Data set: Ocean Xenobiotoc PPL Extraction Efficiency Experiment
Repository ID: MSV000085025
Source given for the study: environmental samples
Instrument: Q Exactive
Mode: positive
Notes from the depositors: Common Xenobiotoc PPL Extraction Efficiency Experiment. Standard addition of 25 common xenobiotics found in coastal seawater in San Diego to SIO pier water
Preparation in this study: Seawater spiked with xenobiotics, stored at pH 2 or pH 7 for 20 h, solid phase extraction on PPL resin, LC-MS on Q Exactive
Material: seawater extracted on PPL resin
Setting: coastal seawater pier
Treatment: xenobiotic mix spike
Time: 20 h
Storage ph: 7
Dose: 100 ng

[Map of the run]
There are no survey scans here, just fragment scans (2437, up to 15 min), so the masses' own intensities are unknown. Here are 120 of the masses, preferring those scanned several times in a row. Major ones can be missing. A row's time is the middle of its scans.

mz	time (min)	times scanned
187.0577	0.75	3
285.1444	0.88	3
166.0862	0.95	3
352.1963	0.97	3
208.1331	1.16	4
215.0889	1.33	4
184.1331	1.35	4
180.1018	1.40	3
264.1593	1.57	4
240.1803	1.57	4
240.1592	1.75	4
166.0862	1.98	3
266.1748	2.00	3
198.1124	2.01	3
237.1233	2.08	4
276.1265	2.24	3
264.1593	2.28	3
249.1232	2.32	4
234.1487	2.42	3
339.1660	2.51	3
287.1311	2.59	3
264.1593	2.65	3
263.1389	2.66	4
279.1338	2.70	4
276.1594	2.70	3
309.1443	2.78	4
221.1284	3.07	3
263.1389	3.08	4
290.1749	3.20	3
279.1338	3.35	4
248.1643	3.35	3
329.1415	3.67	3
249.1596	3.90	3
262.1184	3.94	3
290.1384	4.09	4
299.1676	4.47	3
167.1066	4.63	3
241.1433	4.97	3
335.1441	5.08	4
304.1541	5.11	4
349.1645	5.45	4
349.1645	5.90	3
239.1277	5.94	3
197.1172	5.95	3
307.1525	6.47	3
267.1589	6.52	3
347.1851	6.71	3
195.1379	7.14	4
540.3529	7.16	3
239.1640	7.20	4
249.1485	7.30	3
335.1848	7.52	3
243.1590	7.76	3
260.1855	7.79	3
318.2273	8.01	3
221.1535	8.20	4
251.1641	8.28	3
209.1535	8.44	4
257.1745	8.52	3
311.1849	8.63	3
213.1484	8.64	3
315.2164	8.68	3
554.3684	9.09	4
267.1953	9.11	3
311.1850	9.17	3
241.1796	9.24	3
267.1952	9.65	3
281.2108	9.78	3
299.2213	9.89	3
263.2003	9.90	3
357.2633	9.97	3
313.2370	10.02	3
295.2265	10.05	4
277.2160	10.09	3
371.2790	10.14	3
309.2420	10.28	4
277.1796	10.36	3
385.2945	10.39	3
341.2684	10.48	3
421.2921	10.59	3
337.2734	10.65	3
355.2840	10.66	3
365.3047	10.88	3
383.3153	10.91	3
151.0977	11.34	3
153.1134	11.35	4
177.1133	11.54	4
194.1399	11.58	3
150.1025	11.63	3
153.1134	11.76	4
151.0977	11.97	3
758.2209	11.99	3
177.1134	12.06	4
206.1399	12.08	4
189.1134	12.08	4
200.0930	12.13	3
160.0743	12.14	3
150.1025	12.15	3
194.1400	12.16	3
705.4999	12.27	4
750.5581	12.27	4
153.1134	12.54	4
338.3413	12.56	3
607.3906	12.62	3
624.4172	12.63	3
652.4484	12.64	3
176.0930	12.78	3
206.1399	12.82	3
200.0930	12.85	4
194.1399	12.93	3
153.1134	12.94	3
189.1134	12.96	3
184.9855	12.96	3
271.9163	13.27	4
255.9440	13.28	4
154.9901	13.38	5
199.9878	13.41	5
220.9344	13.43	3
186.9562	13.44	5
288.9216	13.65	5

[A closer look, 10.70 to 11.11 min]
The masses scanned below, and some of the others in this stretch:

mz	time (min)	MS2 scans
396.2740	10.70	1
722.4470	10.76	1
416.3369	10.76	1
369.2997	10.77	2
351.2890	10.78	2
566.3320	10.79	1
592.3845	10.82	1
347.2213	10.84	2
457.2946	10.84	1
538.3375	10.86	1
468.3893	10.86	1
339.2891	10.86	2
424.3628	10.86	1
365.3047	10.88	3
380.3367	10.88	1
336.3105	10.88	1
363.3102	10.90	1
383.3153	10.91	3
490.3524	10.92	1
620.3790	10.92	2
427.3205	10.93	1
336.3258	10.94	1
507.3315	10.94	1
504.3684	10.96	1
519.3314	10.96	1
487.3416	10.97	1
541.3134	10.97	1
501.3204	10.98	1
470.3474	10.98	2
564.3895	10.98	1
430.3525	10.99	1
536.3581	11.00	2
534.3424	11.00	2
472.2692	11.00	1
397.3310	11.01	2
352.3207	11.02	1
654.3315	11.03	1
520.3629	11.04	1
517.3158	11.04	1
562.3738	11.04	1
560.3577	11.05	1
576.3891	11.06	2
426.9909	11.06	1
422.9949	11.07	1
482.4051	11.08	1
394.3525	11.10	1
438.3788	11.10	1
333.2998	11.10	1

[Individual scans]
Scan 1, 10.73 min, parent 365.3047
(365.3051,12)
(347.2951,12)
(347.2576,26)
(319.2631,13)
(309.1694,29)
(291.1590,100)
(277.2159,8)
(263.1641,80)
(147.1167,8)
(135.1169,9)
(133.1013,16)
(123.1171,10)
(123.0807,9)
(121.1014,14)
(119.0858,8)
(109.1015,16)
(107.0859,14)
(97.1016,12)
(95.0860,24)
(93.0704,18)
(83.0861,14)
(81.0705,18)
Composition C23H41O3+; not identified further. Some main peaks are unassigned, so the spectrum may be mixed.

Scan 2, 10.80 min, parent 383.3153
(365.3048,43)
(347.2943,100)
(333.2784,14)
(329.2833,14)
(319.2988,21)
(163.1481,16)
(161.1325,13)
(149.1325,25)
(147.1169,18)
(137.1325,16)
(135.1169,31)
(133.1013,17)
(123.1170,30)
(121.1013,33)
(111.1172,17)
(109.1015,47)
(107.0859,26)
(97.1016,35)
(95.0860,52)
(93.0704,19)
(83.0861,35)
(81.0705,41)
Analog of Acaranoic acid (CCCCCCCCCCC1CC(C(=O)O)C(C)C(=O)O1); mass difference +84.0939, +C6H12. Likely C23H42O4, observed as [M+H]+. The link is tentative.
Peak formulas, by exact mass:
m/z 365.3048 C23H41O3+ (loss of H2O)
m/z 347.2943 C23H39O2+ (loss of 2 H2O)
m/z 163.1481 C12H19+
m/z 161.1325 C12H17+
m/z 149.1325 C11H17+
m/z 147.1169 C11H15+
m/z 137.1325 C10H17+
m/z 135.1169 C10H15+
m/z 123.1170 C9H15+
m/z 111.1172 C8H15+
m/z 109.1015 C8H13+
m/z 107.0859 C8H11+
m/z 97.1016 C7H13+
m/z 95.0860 C7H11+
m/z 93.0704 C7H9+
m/z 83.0861 C6H11+
m/z 81.0705 C6H9+

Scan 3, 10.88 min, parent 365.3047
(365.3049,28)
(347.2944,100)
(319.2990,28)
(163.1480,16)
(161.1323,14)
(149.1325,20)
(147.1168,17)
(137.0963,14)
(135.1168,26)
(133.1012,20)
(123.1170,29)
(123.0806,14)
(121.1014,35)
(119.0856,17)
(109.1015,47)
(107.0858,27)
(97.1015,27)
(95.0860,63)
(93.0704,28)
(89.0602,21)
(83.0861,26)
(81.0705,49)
Appears at about the same time as scan 2, and the two masses fit one molecule, C23H42O4, as [M+H]+ there and [M+H-H2O]+ here. That would make the ion C23H41O3+.
Peak formulas, by exact mass:
m/z 365.3049 C23H41O3+ (precursor)
m/z 347.2944 C23H39O2+ (loss of H2O)
m/z 163.1480 C12H19+
m/z 161.1323 C12H17+
m/z 149.1325 C11H17+
m/z 147.1168 C11H15+
m/z 137.0963 C9H13O+
m/z 135.1168 C10H15+
m/z 123.1170 C9H15+
m/z 123.0806 C8H11O+
m/z 119.0856 C9H11+
m/z 109.1015 C8H13+
m/z 107.0858 C8H11+
m/z 97.1015 C7H13+
m/z 95.0860 C7H11+
m/z 93.0704 C7H9+
m/z 83.0861 C6H11+
m/z 81.0705 C6H9+

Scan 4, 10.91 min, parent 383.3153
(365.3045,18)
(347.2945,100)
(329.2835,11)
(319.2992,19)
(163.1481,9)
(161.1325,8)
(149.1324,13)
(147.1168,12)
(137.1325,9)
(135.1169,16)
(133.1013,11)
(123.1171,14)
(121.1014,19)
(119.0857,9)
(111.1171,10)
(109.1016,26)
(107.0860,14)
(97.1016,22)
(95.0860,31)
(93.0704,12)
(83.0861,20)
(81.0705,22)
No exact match. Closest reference: Acaranoic acid, CCCCCCCCCCC1CC(C(=O)O)C(C)C(=O)O1 ([M+H]+ 299.2217), shifted by +84.0939 (+C6H12). Likely C23H42O4, observed as [M+H]+. The link is tentative.
Peak formulas, by exact mass:
m/z 365.3045 C23H41O3+ (loss of H2O)
m/z 347.2945 C23H39O2+ (loss of 2 H2O)
m/z 329.2835 C23H37O+ (loss of 3 H2O)
m/z 319.2992 C22H39O+ (loss of CH2O2 + H2O)
m/z 163.1481 C12H19+
m/z 161.1325 C12H17+
m/z 149.1324 C11H17+
m/z 147.1168 C11H15+
m/z 137.1325 C10H17+
m/z 135.1169 C10H15+
m/z 123.1171 C9H15+
m/z 119.0857 C9H11+
m/z 111.1171 C8H15+
m/z 109.1016 C8H13+
m/z 107.0860 C8H11+
m/z 97.1016 C7H13+
m/z 95.0860 C7H11+
m/z 93.0704 C7H9+
m/z 83.0861 C6H11+
m/z 81.0705 C6H9+

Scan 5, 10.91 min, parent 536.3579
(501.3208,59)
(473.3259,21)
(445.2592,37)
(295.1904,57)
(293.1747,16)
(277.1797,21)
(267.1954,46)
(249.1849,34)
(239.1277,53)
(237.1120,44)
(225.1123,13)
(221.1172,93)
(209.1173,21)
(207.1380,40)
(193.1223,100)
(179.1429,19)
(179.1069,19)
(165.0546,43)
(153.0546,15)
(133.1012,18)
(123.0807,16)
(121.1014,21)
Composition C30H50NO7+; not identified further.
Peak formulas, by exact mass:
m/z 501.3208 C30H45O6+ (loss of H2O + NH3)
m/z 473.3259 C29H45O5+ (loss of CH5NO2)
m/z 295.1904 C17H27O4+
m/z 293.1747 C17H25O4+
m/z 277.1797 C17H25O3+
m/z 267.1954 C16H27O3+
m/z 249.1849 C16H25O2+
m/z 239.1277 C13H19O4+
m/z 237.1120 C13H17O4+
m/z 225.1123 C12H17O4+
m/z 221.1172 C13H17O3+
m/z 209.1173 C12H17O3+
m/z 207.1380 C13H19O2+
m/z 193.1223 C12H17O2+
m/z 179.1429 C12H19O+
m/z 179.1069 C11H15O2+
m/z 165.0546 C9H9O3+
m/z 153.0546 C8H9O3+
m/z 123.0807 C8H11O+

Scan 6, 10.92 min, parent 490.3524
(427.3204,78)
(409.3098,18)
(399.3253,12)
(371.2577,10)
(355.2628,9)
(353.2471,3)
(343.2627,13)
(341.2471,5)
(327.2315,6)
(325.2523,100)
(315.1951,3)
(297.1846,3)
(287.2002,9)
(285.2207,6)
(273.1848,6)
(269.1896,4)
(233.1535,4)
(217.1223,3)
Composition C29H48NO5+; not identified further.
Peak formulas, by exact mass:
m/z 427.3204 C28H43O3+ (loss of CH5NO2)
m/z 409.3098 C28H41O2+
m/z 399.3253 C27H43O2+ (loss of C2H5NO3)
m/z 371.2577 C24H35O3+
m/z 355.2628 C24H35O2+
m/z 343.2627 C23H35O2+
m/z 341.2471 C23H33O2+
m/z 327.2315 C22H31O2+
m/z 325.2523 C23H33O+
m/z 287.2002 C19H27O2+
m/z 273.1848 C18H25O2+
m/z 269.1896 C19H25O+
m/z 233.1535 C15H21O2+

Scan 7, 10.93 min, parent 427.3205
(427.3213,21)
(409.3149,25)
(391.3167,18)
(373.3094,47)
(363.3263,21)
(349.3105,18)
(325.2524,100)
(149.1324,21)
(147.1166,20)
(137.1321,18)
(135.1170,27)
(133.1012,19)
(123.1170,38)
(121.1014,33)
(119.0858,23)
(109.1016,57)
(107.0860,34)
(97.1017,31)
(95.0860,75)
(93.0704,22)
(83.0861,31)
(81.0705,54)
Composition C28H43O3+; not identified further.
Peak formulas, by exact mass:
m/z 427.3213 C28H43O3+ (precursor)
m/z 325.2524 C23H33O+
m/z 149.1324 C11H17+
m/z 147.1166 C11H15+
m/z 137.1321 C10H17+
m/z 135.1170 C10H15+
m/z 123.1170 C9H15+
m/z 119.0858 C9H11+
m/z 109.1016 C8H13+
m/z 107.0860 C8H11+
m/z 97.1017 C7H13+
m/z 95.0860 C7H11+
m/z 93.0704 C7H9+
m/z 83.0861 C6H11+
m/z 81.0705 C6H9+

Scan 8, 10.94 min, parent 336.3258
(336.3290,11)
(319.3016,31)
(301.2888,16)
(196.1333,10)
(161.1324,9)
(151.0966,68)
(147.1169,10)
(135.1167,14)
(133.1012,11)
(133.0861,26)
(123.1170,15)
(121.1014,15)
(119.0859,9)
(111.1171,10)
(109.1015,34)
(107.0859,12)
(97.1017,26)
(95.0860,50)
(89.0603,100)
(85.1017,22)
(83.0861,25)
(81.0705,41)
Tentative composition C22H42NO+.
Peak formulas, by exact mass:
m/z 336.3290 C22H42NO+ (precursor)
m/z 301.2888 C22H37+ (loss of H2O + NH3)
m/z 161.1324 C12H17+
m/z 147.1169 C11H15+
m/z 135.1167 C10H15+
m/z 123.1170 C9H15+
m/z 119.0859 C9H11+
m/z 111.1171 C8H15+
m/z 109.1015 C8H13+
m/z 107.0859 C8H11+
m/z 97.1017 C7H13+
m/z 95.0860 C7H11+
m/z 85.1017 C6H13+
m/z 83.0861 C6H11+
m/z 81.0705 C6H9+

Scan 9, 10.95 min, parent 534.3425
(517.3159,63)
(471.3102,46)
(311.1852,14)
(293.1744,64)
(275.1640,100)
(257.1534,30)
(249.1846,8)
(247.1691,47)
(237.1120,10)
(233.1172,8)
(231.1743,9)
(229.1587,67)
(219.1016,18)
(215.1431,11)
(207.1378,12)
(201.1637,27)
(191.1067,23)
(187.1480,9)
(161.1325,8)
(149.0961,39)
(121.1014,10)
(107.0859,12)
Likely formula C30H44O7 ([M+NH4]+, ion C30H48NO7+).
Peak formulas, by exact mass:
m/z 517.3159 C30H45O7+ (loss of NH3)
m/z 471.3102 C29H43O5+ (loss of CH5NO2)
m/z 311.1852 C17H27O5+
m/z 293.1744 C17H25O4+
m/z 275.1640 C17H23O3+
m/z 257.1534 C17H21O2+
m/z 249.1846 C16H25O2+
m/z 247.1691 C16H23O2+
m/z 237.1120 C13H17O4+
m/z 233.1172 C14H17O3+
m/z 231.1743 C16H23O+
m/z 229.1587 C16H21O+
m/z 219.1016 C13H15O3+
m/z 215.1431 C15H19O+
m/z 207.1378 C13H19O2+
m/z 201.1637 C15H21+
m/z 191.1067 C12H15O2+
m/z 187.1480 C14H19+
m/z 161.1325 C12H17+
m/z 149.0961 C10H13O+
m/z 107.0859 C8H11+

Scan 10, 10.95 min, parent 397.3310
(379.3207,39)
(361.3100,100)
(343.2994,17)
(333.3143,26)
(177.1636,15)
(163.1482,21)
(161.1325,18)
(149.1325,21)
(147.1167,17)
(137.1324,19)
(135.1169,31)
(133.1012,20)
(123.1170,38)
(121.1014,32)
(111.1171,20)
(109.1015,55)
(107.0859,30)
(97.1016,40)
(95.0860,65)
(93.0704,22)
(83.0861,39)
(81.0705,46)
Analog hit: FA 20:2 | [M+H]+ | delta +88.0524 | +C4H8O2. Likely C24H44O4, observed as [M+H]+. Treat the relationship as a lead only.
Peak formulas, by exact mass:
m/z 379.3207 C24H43O3+ (loss of H2O)
m/z 361.3100 C24H41O2+ (loss of 2 H2O)
m/z 177.1636 C13H21+
m/z 163.1482 C12H19+
m/z 161.1325 C12H17+
m/z 149.1325 C11H17+
m/z 147.1167 C11H15+
m/z 137.1324 C10H17+
m/z 135.1169 C10H15+
m/z 123.1170 C9H15+
m/z 111.1171 C8H15+
m/z 109.1015 C8H13+
m/z 107.0859 C8H11+
m/z 97.1016 C7H13+
m/z 95.0860 C7H11+
m/z 93.0704 C7H9+
m/z 83.0861 C6H11+
m/z 81.0705 C6H9+

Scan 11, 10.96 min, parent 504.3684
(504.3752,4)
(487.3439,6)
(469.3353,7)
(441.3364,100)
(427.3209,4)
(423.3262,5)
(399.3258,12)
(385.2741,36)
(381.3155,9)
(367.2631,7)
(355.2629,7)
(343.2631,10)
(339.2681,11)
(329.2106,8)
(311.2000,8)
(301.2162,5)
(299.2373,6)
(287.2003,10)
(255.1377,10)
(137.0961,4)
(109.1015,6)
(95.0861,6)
Tentative composition C30H50NO5+.
Peak formulas, by exact mass:
m/z 504.3752 C30H50NO5+ (precursor)
m/z 487.3439 C30H47O5+ (loss of NH3)
m/z 441.3364 C29H45O3+ (loss of CH5NO2)
m/z 427.3209 C28H43O3+ (loss of C2H7NO2)
m/z 423.3262 C29H43O2+
m/z 399.3258 C27H43O2+
m/z 385.2741 C25H37O3+
m/z 381.3155 C27H41O+
m/z 355.2629 C24H35O2+
m/z 343.2631 C23H35O2+
m/z 339.2681 C24H35O+
m/z 329.2106 C21H29O3+
m/z 301.2162 C20H29O2+
m/z 299.2373 C21H31O+
m/z 287.2003 C19H27O2+
m/z 255.1377 C17H19O2+
m/z 137.0961 C9H13O+
m/z 109.1015 C8H13+
m/z 95.0861 C7H11+

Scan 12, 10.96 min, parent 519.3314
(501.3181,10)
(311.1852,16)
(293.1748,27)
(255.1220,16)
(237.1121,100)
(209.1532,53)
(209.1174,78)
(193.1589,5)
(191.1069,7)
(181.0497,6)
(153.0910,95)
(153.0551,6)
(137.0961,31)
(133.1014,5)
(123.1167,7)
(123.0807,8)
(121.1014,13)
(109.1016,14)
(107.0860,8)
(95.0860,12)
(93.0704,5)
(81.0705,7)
Likely formula C30H46O7 ([M+H]+, ion C30H47O7+).
Peak formulas, by exact mass:
m/z 311.1852 C17H27O5+
m/z 293.1748 C17H25O4+
m/z 237.1121 C13H17O4+
m/z 209.1532 C13H21O2+
m/z 209.1174 C12H17O3+
m/z 193.1589 C13H21O+
m/z 191.1069 C12H15O2+
m/z 181.0497 C9H9O4+
m/z 153.0910 C9H13O2+
m/z 153.0551 C8H9O3+
m/z 137.0961 C9H13O+
m/z 123.1167 C9H15+
m/z 123.0807 C8H11O+
m/z 109.1016 C8H13+
m/z 107.0860 C8H11+
m/z 95.0860 C7H11+
m/z 93.0704 C7H9+
m/z 81.0705 C6H9+

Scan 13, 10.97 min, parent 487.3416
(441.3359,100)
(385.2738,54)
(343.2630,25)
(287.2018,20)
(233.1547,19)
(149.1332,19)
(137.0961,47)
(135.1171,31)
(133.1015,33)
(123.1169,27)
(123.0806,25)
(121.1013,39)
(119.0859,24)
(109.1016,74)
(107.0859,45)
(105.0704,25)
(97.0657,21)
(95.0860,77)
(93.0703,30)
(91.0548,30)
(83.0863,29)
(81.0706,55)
Composition C30H47O5+; not identified further. Likely class: Prenol lipids.
Peak formulas, by exact mass:
m/z 441.3359 C29H45O3+ (loss of CH2O2)
m/z 385.2738 C25H37O3+
m/z 343.2630 C23H35O2+
m/z 287.2018 C19H27O2+
m/z 233.1547 C15H21O2+
m/z 149.1332 C11H17+
m/z 137.0961 C9H13O+
m/z 135.1171 C10H15+
m/z 123.1169 C9H15+
m/z 123.0806 C8H11O+
m/z 119.0859 C9H11+
m/z 109.1016 C8H13+
m/z 107.0859 C8H11+
m/z 105.0704 C8H9+
m/z 97.0657 C6H9O+
m/z 95.0860 C7H11+
m/z 93.0703 C7H9+
m/z 91.0548 C7H7+
m/z 83.0863 C6H11+
m/z 81.0706 C6H9+

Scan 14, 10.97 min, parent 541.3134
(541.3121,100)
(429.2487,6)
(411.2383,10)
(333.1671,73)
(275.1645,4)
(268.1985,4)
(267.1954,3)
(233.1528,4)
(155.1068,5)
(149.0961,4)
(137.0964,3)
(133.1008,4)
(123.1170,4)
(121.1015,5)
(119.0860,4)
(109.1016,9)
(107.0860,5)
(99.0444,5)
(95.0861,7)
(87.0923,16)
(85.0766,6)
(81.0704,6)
Comes out with scan 12, and the two masses fit one molecule, C30H46O7, as [M+H]+ there and [M+Na]+ here. The ion is then C30H46NaO7+.
Peak formulas, by exact mass:
m/z 541.3121 C30H46NaO7+ (precursor)
m/z 411.2383 C22H35O7+
m/z 333.1671 C17H26NaO5+
m/z 275.1645 C17H23O3+
m/z 267.1954 C16H27O3+
m/z 155.1068 C9H15O2+
m/z 149.0961 C10H13O+
m/z 137.0964 C9H13O+
m/z 123.1170 C9H15+
m/z 119.0860 C9H11+
m/z 109.1016 C8H13+
m/z 107.0860 C8H11+
m/z 99.0444 C5H7O2+
m/z 95.0861 C7H11+
m/z 81.0704 C6H9+

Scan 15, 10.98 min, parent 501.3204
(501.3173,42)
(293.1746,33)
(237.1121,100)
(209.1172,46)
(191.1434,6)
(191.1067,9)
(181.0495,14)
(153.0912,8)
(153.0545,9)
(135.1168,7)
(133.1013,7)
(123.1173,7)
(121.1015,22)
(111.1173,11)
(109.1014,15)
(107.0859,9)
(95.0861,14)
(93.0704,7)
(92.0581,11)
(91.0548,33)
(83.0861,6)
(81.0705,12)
Comes out with scan 12, and the two masses fit one molecule, C30H46O7, as [M+H]+ there and [M+H-H2O]+ here. That would make the ion C30H45O6+.
Peak formulas, by exact mass:
m/z 501.3173 C30H45O6+ (precursor)
m/z 293.1746 C17H25O4+
m/z 237.1121 C13H17O4+
m/z 209.1172 C12H17O3+
m/z 191.1434 C13H19O+
m/z 191.1067 C12H15O2+
m/z 181.0495 C9H9O4+
m/z 153.0912 C9H13O2+
m/z 153.0545 C8H9O3+
m/z 135.1168 C10H15+
m/z 123.1173 C9H15+
m/z 111.1173 C8H15+
m/z 109.1014 C8H13+
m/z 107.0859 C8H11+
m/z 95.0861 C7H11+
m/z 93.0704 C7H9+
m/z 91.0548 C7H7+
m/z 83.0861 C6H11+
m/z 81.0705 C6H9+

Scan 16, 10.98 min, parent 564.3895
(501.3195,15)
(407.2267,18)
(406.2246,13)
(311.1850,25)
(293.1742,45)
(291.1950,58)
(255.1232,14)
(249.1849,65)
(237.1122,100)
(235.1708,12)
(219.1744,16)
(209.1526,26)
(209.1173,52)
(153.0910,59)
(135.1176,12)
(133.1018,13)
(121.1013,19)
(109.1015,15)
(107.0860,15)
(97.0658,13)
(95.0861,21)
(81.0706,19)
Tentative composition C32H54NO7+.
Peak formulas, by exact mass:
m/z 311.1850 C17H27O5+
m/z 291.1950 C18H27O3+
m/z 255.1232 C13H19O5+
m/z 249.1849 C16H25O2+
m/z 237.1122 C13H17O4+
m/z 219.1744 C15H23O+
m/z 209.1173 C12H17O3+
m/z 153.0910 C9H13O2+
m/z 135.1176 C10H15+
m/z 109.1015 C8H13+
m/z 107.0860 C8H11+
m/z 97.0658 C6H9O+
m/z 95.0861 C7H11+
m/z 81.0706 C6H9+

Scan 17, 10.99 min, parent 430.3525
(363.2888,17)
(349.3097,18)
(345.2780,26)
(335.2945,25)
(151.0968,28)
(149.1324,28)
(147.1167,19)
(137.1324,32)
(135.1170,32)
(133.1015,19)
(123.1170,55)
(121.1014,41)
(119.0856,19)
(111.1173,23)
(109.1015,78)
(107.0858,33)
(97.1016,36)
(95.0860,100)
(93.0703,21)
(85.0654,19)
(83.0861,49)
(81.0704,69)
Likely formula C24H44O5 ([M+NH4]+, ion C24H48NO5+).
Peak formulas, by exact mass:
m/z 349.3097 C23H41O2+
m/z 335.2945 C22H39O2+
m/z 151.0968 C6H15O4+
m/z 149.1324 C11H17+
m/z 147.1167 C11H15+
m/z 137.1324 C10H17+
m/z 135.1170 C10H15+
m/z 123.1170 C9H15+
m/z 119.0856 C9H11+
m/z 111.1173 C8H15+
m/z 109.1015 C8H13+
m/z 107.0858 C8H11+
m/z 97.1016 C7H13+
m/z 95.0860 C7H11+
m/z 93.0703 C7H9+
m/z 85.0654 C5H9O+
m/z 83.0861 C6H11+
m/z 81.0704 C6H9+

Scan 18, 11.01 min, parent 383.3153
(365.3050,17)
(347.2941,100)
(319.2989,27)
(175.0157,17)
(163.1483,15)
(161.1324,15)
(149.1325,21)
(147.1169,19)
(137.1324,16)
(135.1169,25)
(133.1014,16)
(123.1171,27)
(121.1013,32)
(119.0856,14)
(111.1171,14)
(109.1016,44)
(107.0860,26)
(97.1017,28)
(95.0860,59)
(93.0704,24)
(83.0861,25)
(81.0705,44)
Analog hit: Acaranoic acid | CCCCCCCCCCC1CC(C(=O)O)C(C)C(=O)O1 | [M+H]+ | delta +84.0939 | +C6H12. So [M+H]+ of C23H42O4. The link is tentative.
Peak formulas, by exact mass:
m/z 365.3050 C23H41O3+ (loss of H2O)
m/z 347.2941 C23H39O2+ (loss of 2 H2O)
m/z 163.1483 C12H19+
m/z 161.1324 C12H17+
m/z 149.1325 C11H17+
m/z 147.1169 C11H15+
m/z 137.1324 C10H17+
m/z 135.1169 C10H15+
m/z 123.1171 C9H15+
m/z 119.0856 C9H11+
m/z 111.1171 C8H15+
m/z 109.1016 C8H13+
m/z 107.0860 C8H11+
m/z 97.1017 C7H13+
m/z 95.0860 C7H11+
m/z 93.0704 C7H9+
m/z 83.0861 C6H11+
m/z 81.0705 C6H9+

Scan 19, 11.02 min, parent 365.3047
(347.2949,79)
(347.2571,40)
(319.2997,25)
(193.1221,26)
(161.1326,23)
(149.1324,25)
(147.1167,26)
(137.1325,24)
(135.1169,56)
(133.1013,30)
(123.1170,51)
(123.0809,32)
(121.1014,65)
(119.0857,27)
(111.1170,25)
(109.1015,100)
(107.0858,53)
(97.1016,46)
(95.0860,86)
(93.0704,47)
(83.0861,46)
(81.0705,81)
This mass peaks at the same time as that of scan 2, and the two masses fit one molecule, C23H42O4, as [M+H]+ there and [M+H-H2O]+ here. So this ion is probably C23H41O3+.
Peak formulas, by exact mass:
m/z 347.2949 C23H39O2+ (loss of H2O)
m/z 193.1221 C12H17O2+
m/z 161.1326 C12H17+
m/z 149.1324 C11H17+
m/z 147.1167 C11H15+
m/z 137.1325 C10H17+
m/z 135.1169 C10H15+
m/z 123.1170 C9H15+
m/z 123.0809 C8H11O+
m/z 119.0857 C9H11+
m/z 111.1170 C8H15+
m/z 109.1015 C8H13+
m/z 107.0858 C8H11+
m/z 97.1016 C7H13+
m/z 95.0860 C7H11+
m/z 93.0704 C7H9+
m/z 83.0861 C6H11+
m/z 81.0705 C6H9+

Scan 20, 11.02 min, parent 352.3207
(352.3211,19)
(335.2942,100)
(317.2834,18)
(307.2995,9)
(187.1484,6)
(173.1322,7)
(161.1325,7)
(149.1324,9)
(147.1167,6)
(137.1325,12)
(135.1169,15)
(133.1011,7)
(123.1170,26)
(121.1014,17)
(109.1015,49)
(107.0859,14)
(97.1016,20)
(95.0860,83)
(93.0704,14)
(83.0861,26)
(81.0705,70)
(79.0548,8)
Tentatively the lipid FA 22:3 (C22H38O2, [M+NH4]+).
Peak formulas, by exact mass:
m/z 352.3211 C22H42NO2+ (precursor)
m/z 335.2942 C22H39O2+ (loss of NH3)
m/z 317.2834 C22H37O+ (loss of H2O + NH3)
m/z 307.2995 C21H39O+ (loss of CH3NO)
m/z 187.1484 C14H19+
m/z 173.1322 C13H17+
m/z 161.1325 C12H17+
m/z 149.1324 C11H17+
m/z 147.1167 C11H15+
m/z 137.1325 C10H17+
m/z 135.1169 C10H15+
m/z 123.1170 C9H15+
m/z 109.1015 C8H13+
m/z 107.0859 C8H11+
m/z 97.1016 C7H13+
m/z 95.0860 C7H11+
m/z 93.0704 C7H9+
m/z 83.0861 C6H11+
m/z 81.0705 C6H9+
m/z 79.0548 C6H7+

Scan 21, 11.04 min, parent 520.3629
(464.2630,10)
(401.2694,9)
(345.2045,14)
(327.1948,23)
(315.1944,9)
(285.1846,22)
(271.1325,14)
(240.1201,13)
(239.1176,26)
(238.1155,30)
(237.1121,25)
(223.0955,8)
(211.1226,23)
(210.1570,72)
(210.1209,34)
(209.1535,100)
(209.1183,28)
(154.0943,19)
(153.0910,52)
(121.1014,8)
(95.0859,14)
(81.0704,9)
Likely formula C30H46O6 ([M+NH4]+, ion C30H50NO6+).
Peak formulas, by exact mass:
m/z 401.2694 C25H37O4+
m/z 285.1846 C19H25O2+
m/z 271.1325 C17H19O3+
m/z 237.1121 C13H17O4+
m/z 209.1535 C13H21O2+
m/z 209.1183 C12H17O3+
m/z 153.0910 C9H13O2+
m/z 95.0859 C7H11+
m/z 81.0704 C6H9+

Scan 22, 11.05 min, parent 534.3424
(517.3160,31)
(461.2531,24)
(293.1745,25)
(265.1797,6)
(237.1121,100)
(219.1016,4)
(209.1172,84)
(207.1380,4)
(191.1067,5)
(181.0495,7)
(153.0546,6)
Likely formula C30H44O7 ([M+NH4]+, ion C30H48NO7+).
Peak formulas, by exact mass:
m/z 517.3160 C30H45O7+ (loss of NH3)
m/z 461.2531 C26H37O7+ (loss of C4H11N)
m/z 293.1745 C17H25O4+
m/z 265.1797 C16H25O3+
m/z 237.1121 C13H17O4+
m/z 209.1172 C12H17O3+
m/z 207.1380 C13H19O2+
m/z 191.1067 C12H15O2+
m/z 181.0495 C9H9O4+
m/z 153.0546 C8H9O3+

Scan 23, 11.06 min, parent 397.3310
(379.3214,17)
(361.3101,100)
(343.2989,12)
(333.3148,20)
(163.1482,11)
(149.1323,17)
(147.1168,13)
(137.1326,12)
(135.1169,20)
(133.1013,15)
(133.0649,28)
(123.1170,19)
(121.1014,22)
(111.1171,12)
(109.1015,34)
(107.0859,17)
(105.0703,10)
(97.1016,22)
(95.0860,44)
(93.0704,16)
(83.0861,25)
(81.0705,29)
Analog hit: FA 20:2 | [M+H]+ | delta +88.0524 | +C4H8O2. Likely C24H44O4, observed as [M+H]+. The scaffold is a hypothesis.
Peak formulas, by exact mass:
m/z 379.3214 C24H43O3+ (loss of H2O)
m/z 361.3101 C24H41O2+ (loss of 2 H2O)
m/z 163.1482 C12H19+
m/z 149.1323 C11H17+
m/z 147.1168 C11H15+
m/z 137.1326 C10H17+
m/z 135.1169 C10H15+
m/z 123.1170 C9H15+
m/z 111.1171 C8H15+
m/z 109.1015 C8H13+
m/z 107.0859 C8H11+
m/z 105.0703 C8H9+
m/z 97.1016 C7H13+
m/z 95.0860 C7H11+
m/z 93.0704 C7H9+
m/z 83.0861 C6H11+
m/z 81.0705 C6H9+

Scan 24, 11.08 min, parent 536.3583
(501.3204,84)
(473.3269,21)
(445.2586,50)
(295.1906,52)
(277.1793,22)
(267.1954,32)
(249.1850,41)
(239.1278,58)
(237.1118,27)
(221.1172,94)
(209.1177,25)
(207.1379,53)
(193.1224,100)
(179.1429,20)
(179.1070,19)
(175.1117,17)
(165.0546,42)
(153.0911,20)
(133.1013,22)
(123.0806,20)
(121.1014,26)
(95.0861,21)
Comes out with scan 12, and together they fit one molecule, C30H46O7, as [M+H]+ there and [M+NH4]+ here. That would make the ion C30H50NO7+.
Peak formulas, by exact mass:
m/z 501.3204 C30H45O6+ (loss of H2O + NH3)
m/z 473.3269 C29H45O5+ (loss of CH5NO2)
m/z 295.1906 C17H27O4+
m/z 267.1954 C16H27O3+
m/z 249.1850 C16H25O2+
m/z 239.1278 C13H19O4+
m/z 237.1118 C13H17O4+
m/z 221.1172 C13H17O3+
m/z 209.1177 C12H17O3+
m/z 207.1379 C13H19O2+
m/z 193.1224 C12H17O2+
m/z 179.1429 C12H19O+
m/z 179.1070 C11H15O2+
m/z 175.1117 C12H15O+
m/z 165.0546 C9H9O3+
m/z 153.0911 C9H13O2+
m/z 123.0806 C8H11O+
m/z 95.0861 C7H11+

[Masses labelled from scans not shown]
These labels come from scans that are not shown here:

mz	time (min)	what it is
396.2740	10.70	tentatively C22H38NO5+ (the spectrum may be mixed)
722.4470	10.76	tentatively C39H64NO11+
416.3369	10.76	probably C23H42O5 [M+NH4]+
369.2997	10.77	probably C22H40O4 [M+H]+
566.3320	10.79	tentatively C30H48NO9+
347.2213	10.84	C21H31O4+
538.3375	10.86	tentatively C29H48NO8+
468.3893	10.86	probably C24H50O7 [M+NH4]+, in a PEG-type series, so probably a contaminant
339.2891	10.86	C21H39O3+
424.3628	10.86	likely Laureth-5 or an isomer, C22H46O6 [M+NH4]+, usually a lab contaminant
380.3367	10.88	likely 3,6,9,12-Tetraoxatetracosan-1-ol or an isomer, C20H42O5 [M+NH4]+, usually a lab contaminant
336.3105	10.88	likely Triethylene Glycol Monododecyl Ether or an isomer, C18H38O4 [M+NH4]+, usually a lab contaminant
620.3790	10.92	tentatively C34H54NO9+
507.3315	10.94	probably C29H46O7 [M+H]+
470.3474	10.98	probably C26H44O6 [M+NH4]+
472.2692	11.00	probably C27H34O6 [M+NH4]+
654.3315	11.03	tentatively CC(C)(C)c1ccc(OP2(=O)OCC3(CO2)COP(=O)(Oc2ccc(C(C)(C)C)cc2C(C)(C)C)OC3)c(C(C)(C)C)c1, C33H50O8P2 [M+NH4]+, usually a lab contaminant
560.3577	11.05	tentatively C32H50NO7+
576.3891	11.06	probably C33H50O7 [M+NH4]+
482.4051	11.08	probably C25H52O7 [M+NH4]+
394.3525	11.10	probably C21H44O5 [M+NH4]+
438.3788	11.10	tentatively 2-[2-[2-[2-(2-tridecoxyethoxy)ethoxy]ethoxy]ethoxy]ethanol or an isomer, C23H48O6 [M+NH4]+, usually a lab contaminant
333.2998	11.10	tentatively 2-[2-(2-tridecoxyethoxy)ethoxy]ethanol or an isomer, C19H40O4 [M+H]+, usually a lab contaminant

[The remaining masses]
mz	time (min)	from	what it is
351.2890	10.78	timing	probably [M+H-H2O]+ of the molecule that gives 369.2997 (C22H40O4)
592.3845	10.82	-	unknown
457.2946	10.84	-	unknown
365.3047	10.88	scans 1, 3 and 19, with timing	probably [M+H-H2O]+ of the molecule that gives 383.3153 (C23H42O4)
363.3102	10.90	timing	probably [M+H]+ of the molecule that gives 380.3367 (likely 3,6,9,12-Tetraoxatetracosan-1-ol or an isomer), usually a lab contaminant
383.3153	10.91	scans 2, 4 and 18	probably C23H42O4 [M+H]+
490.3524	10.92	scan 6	C29H48NO5+
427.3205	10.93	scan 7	C28H43O3+
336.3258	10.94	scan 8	tentatively C22H42NO+
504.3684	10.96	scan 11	tentatively C30H50NO5+
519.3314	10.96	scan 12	probably C30H46O7 [M+H]+
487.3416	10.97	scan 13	C30H47O5+
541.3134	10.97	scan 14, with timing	probably [M+Na]+ of the molecule that gives 519.3314 (C30H46O7)
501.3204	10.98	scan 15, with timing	probably [M+H-H2O]+ of the molecule that gives 519.3314 (C30H46O7)
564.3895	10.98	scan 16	tentatively C32H54NO7+
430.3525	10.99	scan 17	probably C24H44O5 [M+NH4]+
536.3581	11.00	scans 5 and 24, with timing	probably [M+NH4]+ of the molecule that gives 519.3314 (C30H46O7)
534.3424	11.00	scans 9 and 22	probably C30H44O7 [M+NH4]+
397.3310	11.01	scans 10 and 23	probably C24H44O4 [M+H]+
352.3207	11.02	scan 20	tentatively FA 22:3, C22H38O2 [M+NH4]+
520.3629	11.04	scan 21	probably C30H46O6 [M+NH4]+
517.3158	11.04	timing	probably [M+H]+ of the molecule that gives 534.3424 (C30H44O7)
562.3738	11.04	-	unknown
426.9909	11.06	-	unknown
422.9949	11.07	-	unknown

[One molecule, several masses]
- At 10.77 min, 2 masses probably come from one molecule, C22H40O4: 369.2997 [M+H]+ and 351.2890 [M+H-H2O]+.
- At 10.88 min, 2 masses probably come from one molecule, likely 3,6,9,12-Tetraoxatetracosan-1-ol or an isomer (C20H42O5), usually a lab contaminant: 380.3367 [M+NH4]+ and 363.3102 [M+H]+.
- At 10.91 min, 2 masses probably come from one molecule, C23H42O4: 383.3153 [M+H]+ and 365.3047 [M+H-H2O]+.
- At 10.96 min, 4 masses probably come from one molecule, C30H46O7: 519.3314 [M+H]+, 541.3134 [M+Na]+, 536.3581 [M+NH4]+ and 501.3204 [M+H-H2O]+.
- At 11.00 min, 2 masses probably come from one molecule, C30H44O7: 534.3424 [M+NH4]+ and 517.3158 [M+H]+.